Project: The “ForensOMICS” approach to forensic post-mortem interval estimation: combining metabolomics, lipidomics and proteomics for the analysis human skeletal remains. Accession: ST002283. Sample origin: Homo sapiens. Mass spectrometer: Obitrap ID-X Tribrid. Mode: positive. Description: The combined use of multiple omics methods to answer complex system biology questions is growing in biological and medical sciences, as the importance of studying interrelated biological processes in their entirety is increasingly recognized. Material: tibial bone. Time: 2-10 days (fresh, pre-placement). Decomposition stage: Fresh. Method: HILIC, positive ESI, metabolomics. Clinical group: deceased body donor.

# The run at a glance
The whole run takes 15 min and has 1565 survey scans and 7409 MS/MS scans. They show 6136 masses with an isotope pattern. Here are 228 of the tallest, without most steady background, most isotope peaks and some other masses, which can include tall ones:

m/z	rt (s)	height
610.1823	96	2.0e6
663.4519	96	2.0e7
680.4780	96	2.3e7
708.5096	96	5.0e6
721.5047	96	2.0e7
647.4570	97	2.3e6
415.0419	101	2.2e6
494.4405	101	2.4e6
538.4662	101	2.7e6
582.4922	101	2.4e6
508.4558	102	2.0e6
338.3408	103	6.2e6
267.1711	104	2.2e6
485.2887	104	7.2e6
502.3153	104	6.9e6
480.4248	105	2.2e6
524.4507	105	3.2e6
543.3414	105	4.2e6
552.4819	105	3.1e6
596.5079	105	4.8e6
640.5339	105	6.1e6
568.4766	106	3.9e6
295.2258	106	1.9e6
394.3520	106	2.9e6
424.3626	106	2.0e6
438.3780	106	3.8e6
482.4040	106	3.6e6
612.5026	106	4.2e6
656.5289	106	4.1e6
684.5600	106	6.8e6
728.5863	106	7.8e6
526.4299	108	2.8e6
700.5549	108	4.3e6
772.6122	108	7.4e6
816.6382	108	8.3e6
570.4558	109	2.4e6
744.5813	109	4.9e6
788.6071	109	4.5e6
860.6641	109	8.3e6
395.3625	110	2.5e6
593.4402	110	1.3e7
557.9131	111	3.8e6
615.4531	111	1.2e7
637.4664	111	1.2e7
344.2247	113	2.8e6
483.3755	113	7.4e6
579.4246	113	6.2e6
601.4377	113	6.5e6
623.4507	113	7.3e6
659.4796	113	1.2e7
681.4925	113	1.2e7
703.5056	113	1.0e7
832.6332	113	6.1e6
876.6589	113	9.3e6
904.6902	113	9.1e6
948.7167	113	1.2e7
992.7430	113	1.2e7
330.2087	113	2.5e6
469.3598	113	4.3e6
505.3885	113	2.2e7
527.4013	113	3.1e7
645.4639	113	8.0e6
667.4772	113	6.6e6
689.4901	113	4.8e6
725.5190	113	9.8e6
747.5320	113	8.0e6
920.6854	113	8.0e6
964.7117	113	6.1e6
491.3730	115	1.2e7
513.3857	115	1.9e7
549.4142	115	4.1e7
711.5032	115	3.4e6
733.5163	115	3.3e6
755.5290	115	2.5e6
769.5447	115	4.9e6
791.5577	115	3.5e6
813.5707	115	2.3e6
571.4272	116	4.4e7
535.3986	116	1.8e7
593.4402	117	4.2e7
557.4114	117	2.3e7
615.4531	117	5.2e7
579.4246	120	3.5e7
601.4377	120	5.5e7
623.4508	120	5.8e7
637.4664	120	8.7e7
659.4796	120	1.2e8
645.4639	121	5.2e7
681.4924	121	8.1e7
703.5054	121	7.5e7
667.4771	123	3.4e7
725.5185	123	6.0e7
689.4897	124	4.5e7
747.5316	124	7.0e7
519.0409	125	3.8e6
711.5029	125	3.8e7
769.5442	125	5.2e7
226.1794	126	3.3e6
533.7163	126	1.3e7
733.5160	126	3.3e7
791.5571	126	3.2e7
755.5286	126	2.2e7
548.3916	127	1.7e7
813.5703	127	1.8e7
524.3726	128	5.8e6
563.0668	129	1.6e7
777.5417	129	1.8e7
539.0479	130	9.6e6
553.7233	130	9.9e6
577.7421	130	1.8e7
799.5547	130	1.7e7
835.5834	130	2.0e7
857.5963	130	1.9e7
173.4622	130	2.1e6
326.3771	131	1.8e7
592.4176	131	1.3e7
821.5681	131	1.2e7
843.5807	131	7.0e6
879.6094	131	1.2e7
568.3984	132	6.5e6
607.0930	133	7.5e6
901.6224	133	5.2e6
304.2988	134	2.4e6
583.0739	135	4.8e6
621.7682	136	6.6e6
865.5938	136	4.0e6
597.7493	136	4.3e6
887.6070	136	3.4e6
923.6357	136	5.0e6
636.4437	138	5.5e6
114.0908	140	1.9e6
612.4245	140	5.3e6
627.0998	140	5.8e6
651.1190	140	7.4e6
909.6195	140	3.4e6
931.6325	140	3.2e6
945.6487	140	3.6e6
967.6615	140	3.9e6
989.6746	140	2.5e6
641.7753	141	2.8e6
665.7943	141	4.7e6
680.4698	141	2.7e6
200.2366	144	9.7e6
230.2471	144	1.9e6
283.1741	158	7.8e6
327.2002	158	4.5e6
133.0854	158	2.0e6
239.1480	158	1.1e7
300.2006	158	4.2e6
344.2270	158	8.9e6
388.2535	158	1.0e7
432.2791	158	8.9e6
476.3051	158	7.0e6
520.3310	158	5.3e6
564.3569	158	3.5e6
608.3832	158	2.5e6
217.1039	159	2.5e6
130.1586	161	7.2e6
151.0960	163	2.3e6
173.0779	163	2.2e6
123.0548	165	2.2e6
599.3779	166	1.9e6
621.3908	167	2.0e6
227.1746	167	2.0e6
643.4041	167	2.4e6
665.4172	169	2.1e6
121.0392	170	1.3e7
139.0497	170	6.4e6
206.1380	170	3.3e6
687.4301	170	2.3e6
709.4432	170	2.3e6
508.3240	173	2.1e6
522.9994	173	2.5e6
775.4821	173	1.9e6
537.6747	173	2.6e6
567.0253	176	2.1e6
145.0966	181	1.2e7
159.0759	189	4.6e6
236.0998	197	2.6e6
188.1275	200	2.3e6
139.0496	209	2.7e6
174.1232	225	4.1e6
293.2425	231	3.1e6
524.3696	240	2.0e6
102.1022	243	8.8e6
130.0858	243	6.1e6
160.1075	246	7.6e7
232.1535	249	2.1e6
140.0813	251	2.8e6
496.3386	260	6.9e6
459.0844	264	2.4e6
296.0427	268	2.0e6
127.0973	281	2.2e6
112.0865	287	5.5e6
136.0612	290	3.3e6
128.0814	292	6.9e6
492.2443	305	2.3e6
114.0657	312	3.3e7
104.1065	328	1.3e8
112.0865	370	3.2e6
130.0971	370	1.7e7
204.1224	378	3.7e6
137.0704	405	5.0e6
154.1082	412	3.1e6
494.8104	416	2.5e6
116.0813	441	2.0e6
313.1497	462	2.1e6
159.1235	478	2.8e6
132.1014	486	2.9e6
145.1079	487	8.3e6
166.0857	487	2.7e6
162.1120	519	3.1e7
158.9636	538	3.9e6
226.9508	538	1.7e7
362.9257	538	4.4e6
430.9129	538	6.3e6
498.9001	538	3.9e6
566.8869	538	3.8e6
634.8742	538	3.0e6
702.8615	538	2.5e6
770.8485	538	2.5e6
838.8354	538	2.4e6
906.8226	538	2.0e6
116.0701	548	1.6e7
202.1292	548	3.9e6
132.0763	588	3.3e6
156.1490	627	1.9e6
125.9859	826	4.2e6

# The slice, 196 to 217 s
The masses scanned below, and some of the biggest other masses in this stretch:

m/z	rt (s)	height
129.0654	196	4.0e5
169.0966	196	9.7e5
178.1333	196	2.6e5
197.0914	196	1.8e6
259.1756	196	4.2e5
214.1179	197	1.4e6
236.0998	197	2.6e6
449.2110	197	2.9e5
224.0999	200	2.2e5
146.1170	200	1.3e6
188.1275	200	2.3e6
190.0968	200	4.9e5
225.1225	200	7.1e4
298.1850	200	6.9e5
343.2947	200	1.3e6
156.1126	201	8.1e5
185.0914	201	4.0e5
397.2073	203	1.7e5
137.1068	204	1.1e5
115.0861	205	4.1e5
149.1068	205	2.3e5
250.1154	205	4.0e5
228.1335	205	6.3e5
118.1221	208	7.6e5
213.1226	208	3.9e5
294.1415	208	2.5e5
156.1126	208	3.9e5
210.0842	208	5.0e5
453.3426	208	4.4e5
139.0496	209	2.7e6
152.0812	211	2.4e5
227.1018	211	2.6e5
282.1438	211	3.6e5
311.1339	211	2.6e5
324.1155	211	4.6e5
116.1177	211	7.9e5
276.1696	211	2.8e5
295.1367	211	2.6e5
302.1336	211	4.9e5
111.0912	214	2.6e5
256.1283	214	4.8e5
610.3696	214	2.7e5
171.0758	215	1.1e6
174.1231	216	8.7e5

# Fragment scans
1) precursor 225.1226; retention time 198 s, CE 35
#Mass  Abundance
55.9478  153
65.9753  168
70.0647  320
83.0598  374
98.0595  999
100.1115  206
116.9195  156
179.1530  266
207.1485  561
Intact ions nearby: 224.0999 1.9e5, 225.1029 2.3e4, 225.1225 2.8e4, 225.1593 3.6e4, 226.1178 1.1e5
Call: Tentative composition C11H17N2O3+. A better scan would help confirm this. The spectrum may be mixed.
Annotated peaks:
70.0647: C4H8N+
83.0598: C4H7N2+
98.0595: C5H8NO+
100.1115: C6H14N+

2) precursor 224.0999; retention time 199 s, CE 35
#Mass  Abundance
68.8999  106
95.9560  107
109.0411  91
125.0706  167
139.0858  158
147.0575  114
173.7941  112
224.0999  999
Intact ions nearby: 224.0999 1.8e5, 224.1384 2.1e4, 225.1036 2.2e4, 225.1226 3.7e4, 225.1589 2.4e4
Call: Composition C8H15N3NaO3+; not identified further. Another ion of the same compound would help confirm this.

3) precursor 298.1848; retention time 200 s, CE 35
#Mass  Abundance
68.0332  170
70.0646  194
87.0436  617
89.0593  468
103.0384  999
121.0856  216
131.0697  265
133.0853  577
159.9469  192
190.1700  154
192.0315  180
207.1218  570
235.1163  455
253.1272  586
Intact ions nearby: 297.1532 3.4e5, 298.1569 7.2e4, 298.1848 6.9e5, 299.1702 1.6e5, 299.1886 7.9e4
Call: Composition C12H28NO7+; not identified further. Likely class: Carboxylic acids and derivatives.
Annotated peaks:
87.0436: C4H7O2+
89.0593: C4H9O2+
103.0384: C4H7O3+
121.0856: C5H13O3+
131.0697: C6H11O3+
133.0853: C6H13O3+
207.1218: C9H19O5+ (loss of C3H9NO2)
235.1163: C10H19O6+
253.1272: C10H21O7+ (loss of C2H7N)

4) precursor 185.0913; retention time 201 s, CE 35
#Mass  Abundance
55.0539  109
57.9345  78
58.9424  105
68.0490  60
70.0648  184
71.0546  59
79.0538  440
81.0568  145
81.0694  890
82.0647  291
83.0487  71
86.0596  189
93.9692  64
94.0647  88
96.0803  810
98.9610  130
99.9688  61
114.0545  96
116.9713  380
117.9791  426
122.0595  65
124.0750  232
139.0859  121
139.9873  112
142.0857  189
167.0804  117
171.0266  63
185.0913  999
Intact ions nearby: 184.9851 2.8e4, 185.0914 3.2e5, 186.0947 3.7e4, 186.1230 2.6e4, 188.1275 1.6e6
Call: Composition C8H13N2O3+; not identified further.
Annotated peaks:
55.0539: C4H7+
68.0490: C4H6N+
70.0648: C4H8N+
79.0538: C6H7+
81.0694: C6H9+
82.0647: C5H8N+
83.0487: C5H7O+
86.0596: C4H8NO+ (loss of C4H5NO2)
94.0647: C6H8N+ (loss of C2H5NO3)
96.0803: C6H10N+ (loss of C2H3NO3)
114.0545: C5H8NO2+ (loss of C3H5NO)
122.0595: C7H8NO+ (loss of CH5NO2)
124.0750: C7H10NO+ (loss of CH3NO2)
139.0859: C7H11N2O+ (loss of CH2O2)
142.0857: C7H12NO2+ (loss of HNCO)
167.0804: C8H11N2O2+ (loss of H2O)
185.0913: C8H13N2O3+ precursor

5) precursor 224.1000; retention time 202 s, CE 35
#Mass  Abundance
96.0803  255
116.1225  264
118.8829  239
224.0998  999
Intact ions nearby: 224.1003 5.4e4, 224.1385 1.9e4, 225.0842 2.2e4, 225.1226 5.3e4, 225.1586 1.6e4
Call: Composition C8H15N3NaO3+; not identified further. Another ion of the same compound would help confirm this.

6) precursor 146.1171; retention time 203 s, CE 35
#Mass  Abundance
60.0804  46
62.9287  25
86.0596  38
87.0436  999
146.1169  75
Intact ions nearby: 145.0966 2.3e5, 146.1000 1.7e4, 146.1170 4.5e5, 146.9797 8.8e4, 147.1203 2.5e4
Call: [M]+ of C7H16NO2, probably Acetylcholine, CC(=O)OCC[N+](C)(C)C.
Annotated peaks:
60.0804: C3H10N+ protonated trimethylamine
87.0436: C4H7O2+ (*CCOC(C)=O)
146.1169: C7H16NO2+ precursor
Possible structures for C7H16NO2 [M]+ (probability):
Acetylcholine, CC(=O)OCC[N+](C)(C)C, p=81%
not listed, p=19%

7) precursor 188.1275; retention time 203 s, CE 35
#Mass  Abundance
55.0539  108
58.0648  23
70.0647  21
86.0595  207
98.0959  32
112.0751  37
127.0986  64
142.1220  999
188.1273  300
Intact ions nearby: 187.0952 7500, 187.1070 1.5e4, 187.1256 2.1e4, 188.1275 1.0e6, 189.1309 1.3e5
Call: Likely 4-methyl-2-(2-oxopropylamino)pentanoic acid, CC(=O)CNC(CC(C)C)C(=O)O or a close isomer (C9H17NO3, [M+H]+). Likely class: Carboxylic acids and derivatives.
Annotated peaks:
55.0539: C4H7+
86.0595: C4H8NO+
142.1220: C8H16NO+ (loss of CH2O2)
188.1273: C9H18NO3+ precursor

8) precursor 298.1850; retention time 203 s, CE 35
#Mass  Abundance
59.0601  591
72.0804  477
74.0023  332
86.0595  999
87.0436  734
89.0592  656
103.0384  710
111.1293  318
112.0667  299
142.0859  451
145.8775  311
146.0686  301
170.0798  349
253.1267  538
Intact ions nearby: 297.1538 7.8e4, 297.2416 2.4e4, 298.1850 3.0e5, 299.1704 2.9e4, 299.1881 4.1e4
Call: Composition C12H28NO7+; not identified further. A better scan would help confirm this.
Annotated peaks:
87.0436: C4H7O2+
89.0592: C4H9O2+
103.0384: C4H7O3+
253.1267: C10H21O7+ (loss of C2H7N)

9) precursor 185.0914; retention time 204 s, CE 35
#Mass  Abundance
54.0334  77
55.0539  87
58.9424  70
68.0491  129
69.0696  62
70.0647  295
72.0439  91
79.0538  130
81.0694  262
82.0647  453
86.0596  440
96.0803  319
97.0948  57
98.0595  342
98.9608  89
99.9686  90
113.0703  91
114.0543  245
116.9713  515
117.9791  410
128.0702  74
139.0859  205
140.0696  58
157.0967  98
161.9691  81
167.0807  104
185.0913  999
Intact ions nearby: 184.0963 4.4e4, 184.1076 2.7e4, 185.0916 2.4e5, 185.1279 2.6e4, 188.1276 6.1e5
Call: Tentative composition C8H13N2O3+.
Annotated peaks:
54.0334: C3H4N+
55.0539: C4H7+
68.0491: C4H6N+
69.0696: C5H9+
70.0647: C4H8N+
72.0439: C3H6NO+
79.0538: C6H7+
81.0694: C6H9+
82.0647: C5H8N+
86.0596: C4H8NO+ (loss of C4H5NO2)
96.0803: C6H10N+ (loss of C2H3NO3)
98.0595: C5H8NO+ (loss of C3H5NO2)
113.0703: C5H9N2O+ (loss of C3H4O2)
114.0543: C5H8NO2+ (loss of C3H5NO)
128.0702: C6H10NO2+ (loss of C2H3NO)
139.0859: C7H11N2O+ (loss of CH2O2)
140.0696: C7H10NO2+ (loss of CH3NO)
157.0967: C7H13N2O2+ (loss of CO)
167.0807: C8H11N2O2+ (loss of H2O)
185.0913: C8H13N2O3+ precursor
Possible structures for C8H12N2O3 [M+H]+ (probability):
1-(2-cyanoethyl)-1-oxidopyrrolidin-1-ium-2-carboxylic acid, N#CCC[N+]1([O-])CCCC1C(=O)O, p=8%
CN1CC(=O)N2CC(O)CC2C1=O, p=6%
not listed, p=86%

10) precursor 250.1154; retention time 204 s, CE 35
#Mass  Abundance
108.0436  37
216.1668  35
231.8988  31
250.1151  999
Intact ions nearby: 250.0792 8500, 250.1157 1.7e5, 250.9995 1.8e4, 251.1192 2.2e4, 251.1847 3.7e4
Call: Composition C10H17N3NaO3+; not identified further. Another ion of the same compound would help confirm this.

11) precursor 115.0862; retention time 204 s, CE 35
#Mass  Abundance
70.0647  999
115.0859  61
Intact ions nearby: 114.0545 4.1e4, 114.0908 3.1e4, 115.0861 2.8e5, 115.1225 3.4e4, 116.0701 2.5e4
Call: Ion C5H11N2O+, likely [M+H]+ of C5H10N2O; structure open. Likely class: Carboxylic acids and derivatives. A better scan would help confirm this.
Annotated peaks:
70.0647: C4H8N+ (loss of CH3NO)
115.0859: C5H11N2O+ precursor
Possible structures for C5H10N2O [M+H]+ (probability):
prolinamide, NC(=O)C1CCCN1, p=24%
not listed, p=76%

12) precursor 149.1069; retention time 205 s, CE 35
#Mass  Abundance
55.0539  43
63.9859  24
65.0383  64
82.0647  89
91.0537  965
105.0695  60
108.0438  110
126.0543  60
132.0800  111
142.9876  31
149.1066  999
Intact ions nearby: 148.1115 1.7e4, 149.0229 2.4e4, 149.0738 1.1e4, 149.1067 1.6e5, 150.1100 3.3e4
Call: Composition C9H13N2+; not identified further.
Annotated peaks:
55.0539: C4H7+ (loss of C5H6N2)
65.0383: C5H5+ (loss of C4H8N2)
82.0647: C5H8N+ (loss of C4H5N)
91.0537: C7H7+ (loss of C2H6N2)
105.0695: C8H9+ (loss of CH4N2)
132.0800: C9H10N+ (loss of NH3)
149.1066: C9H13N2+ precursor

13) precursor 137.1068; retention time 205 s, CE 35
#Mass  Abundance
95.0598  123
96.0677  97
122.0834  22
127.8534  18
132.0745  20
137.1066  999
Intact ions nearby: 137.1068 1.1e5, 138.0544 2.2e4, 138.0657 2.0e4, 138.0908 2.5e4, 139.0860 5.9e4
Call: Composition C8H13N2+; not identified further.
Annotated peaks:
95.0598: C5H7N2+ (loss of C3H6)
122.0834: C7H10N2+•
137.1066: C8H13N2+ precursor

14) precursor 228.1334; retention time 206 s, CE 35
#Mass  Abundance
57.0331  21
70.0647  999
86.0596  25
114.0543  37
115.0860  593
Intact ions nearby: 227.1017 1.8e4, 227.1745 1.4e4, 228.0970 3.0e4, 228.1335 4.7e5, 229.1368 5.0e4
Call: Tentatively 1-[2-(propanoylamino)acetyl]pyrrolidine-2-carboxamide, CCC(=O)NCC(=O)N1CCCC1C(N)=O or a related isomer (C10H17N3O3, [M+H]+). Likely class: Carboxylic acids and derivatives.
Annotated peaks:
70.0647: C4H8N+
115.0860: C5H11N2O+

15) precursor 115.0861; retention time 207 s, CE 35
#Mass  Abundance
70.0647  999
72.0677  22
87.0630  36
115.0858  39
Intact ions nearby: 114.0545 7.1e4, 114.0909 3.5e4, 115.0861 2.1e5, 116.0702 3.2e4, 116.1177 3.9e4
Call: Ion C5H11N2O+, likely [M+H]+ of C5H10N2O; structure open. A better scan would help confirm this.
Annotated peaks:
70.0647: C4H8N+ (loss of CH3NO)
115.0858: C5H11N2O+ precursor
Possible structures for C5H10N2O [M+H]+ (probability):
prolinamide, NC(=O)C1CCCN1, p=10%
3-aminopiperidin-2-one, NC1CCCNC1=O, p=4%
not listed, p=86%

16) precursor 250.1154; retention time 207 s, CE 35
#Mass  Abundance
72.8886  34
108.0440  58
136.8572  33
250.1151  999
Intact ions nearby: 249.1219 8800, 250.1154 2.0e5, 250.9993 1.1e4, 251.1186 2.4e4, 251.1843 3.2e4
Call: Comes out with scan 14, and the two masses fit one molecule, C10H17N3O3, as [M+H]+ there and [M+Na]+ here. So this ion is probably C10H17N3NaO3+.

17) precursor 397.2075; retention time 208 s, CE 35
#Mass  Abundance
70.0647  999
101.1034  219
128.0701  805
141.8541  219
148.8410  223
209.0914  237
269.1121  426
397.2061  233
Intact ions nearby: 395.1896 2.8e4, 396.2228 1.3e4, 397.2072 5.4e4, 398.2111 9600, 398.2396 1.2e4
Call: Tentative formulas, best first: C18H29N4O6+ 0.10. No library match.

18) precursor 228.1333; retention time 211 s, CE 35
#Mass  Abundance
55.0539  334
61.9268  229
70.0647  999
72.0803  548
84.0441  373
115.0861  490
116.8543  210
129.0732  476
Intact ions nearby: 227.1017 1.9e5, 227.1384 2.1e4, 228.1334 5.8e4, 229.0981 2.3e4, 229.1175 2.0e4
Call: Tentative composition C10H18N3O3+.
Annotated peaks:
55.0539: C4H7+
70.0647: C4H8N+
72.0803: C4H10N+
84.0441: C4H6NO+
115.0861: C5H11N2O+

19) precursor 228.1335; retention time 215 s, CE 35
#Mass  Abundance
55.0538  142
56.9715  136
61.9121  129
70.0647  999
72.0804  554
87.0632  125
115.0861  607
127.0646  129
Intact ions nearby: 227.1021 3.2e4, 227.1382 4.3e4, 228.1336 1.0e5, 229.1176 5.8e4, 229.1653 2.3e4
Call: Tentative composition C10H18N3O3+.
Annotated peaks:
55.0538: C4H7+
70.0647: C4H8N+
72.0804: C4H10N+
115.0861: C5H11N2O+

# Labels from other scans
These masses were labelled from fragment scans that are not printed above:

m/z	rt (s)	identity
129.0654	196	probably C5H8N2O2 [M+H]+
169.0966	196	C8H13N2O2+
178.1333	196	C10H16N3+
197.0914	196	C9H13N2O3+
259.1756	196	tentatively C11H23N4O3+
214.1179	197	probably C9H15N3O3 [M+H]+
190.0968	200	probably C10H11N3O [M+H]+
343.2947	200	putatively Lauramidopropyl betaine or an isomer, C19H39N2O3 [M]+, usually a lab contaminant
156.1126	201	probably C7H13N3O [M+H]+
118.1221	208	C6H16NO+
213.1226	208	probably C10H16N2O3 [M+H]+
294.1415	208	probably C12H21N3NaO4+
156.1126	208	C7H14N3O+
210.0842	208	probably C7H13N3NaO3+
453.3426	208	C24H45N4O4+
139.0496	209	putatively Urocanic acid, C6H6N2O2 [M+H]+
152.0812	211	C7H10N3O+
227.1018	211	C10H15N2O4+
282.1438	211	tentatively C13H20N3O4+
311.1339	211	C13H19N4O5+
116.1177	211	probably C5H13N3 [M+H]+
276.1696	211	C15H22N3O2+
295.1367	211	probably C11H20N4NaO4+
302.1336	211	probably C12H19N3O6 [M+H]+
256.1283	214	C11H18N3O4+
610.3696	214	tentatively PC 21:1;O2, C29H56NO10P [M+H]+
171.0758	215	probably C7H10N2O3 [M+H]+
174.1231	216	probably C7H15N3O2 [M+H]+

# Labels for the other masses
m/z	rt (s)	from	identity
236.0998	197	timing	probably [M+Na]+ of the molecule that gives 214.1179 (C9H15N3O3)
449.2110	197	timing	probably [2M+Na]+ of the molecule that gives 214.1179 (C9H15N3O3)
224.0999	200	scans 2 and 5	probably C8H15N3NaO3+
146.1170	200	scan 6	likely Acetylcholine, C7H16NO2 [M]+
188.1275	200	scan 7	likely 4-methyl-2-(2-oxopropylamino)pentanoic acid or an isomer, C9H17NO3 [M+H]+
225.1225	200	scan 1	tentatively C11H17N2O3+ (the spectrum may be mixed)
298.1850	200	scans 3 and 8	C12H28NO7+
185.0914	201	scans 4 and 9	C8H13N2O3+
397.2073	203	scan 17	unknown
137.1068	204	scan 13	C8H13N2+
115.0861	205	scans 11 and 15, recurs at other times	probably C5H10N2O [M+H]+ (perhaps background, or a peak's tail)
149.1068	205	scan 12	C9H13N2+
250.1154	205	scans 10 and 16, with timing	probably [M+Na]+ of the molecule that gives 228.1335 (C10H17N3O3)
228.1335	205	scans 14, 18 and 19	tentatively 1-[2-(propanoylamino)acetyl]pyrrolidine-2-carboxamide or an isomer, C10H17N3O3 [M+H]+
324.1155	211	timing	probably [M+Na]+ of the molecule that gives 302.1336 (C12H19N3O6)
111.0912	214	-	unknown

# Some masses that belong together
- At 197 s, 3 masses probably come from one molecule, C9H15N3O3: 214.1179 [M+H]+, 236.0998 [M+Na]+ and 449.2110 [2M+Na]+.
- At 205 s, 2 masses probably come from one molecule, tentatively 1-[2-(propanoylamino)acetyl]pyrrolidine-2-carboxamide or an isomer (C10H17N3O3): 228.1335 [M+H]+ and 250.1154 [M+Na]+.
- At 211 s, 2 masses probably come from one molecule, C12H19N3O6: 302.1336 [M+H]+ and 324.1155 [M+Na]+.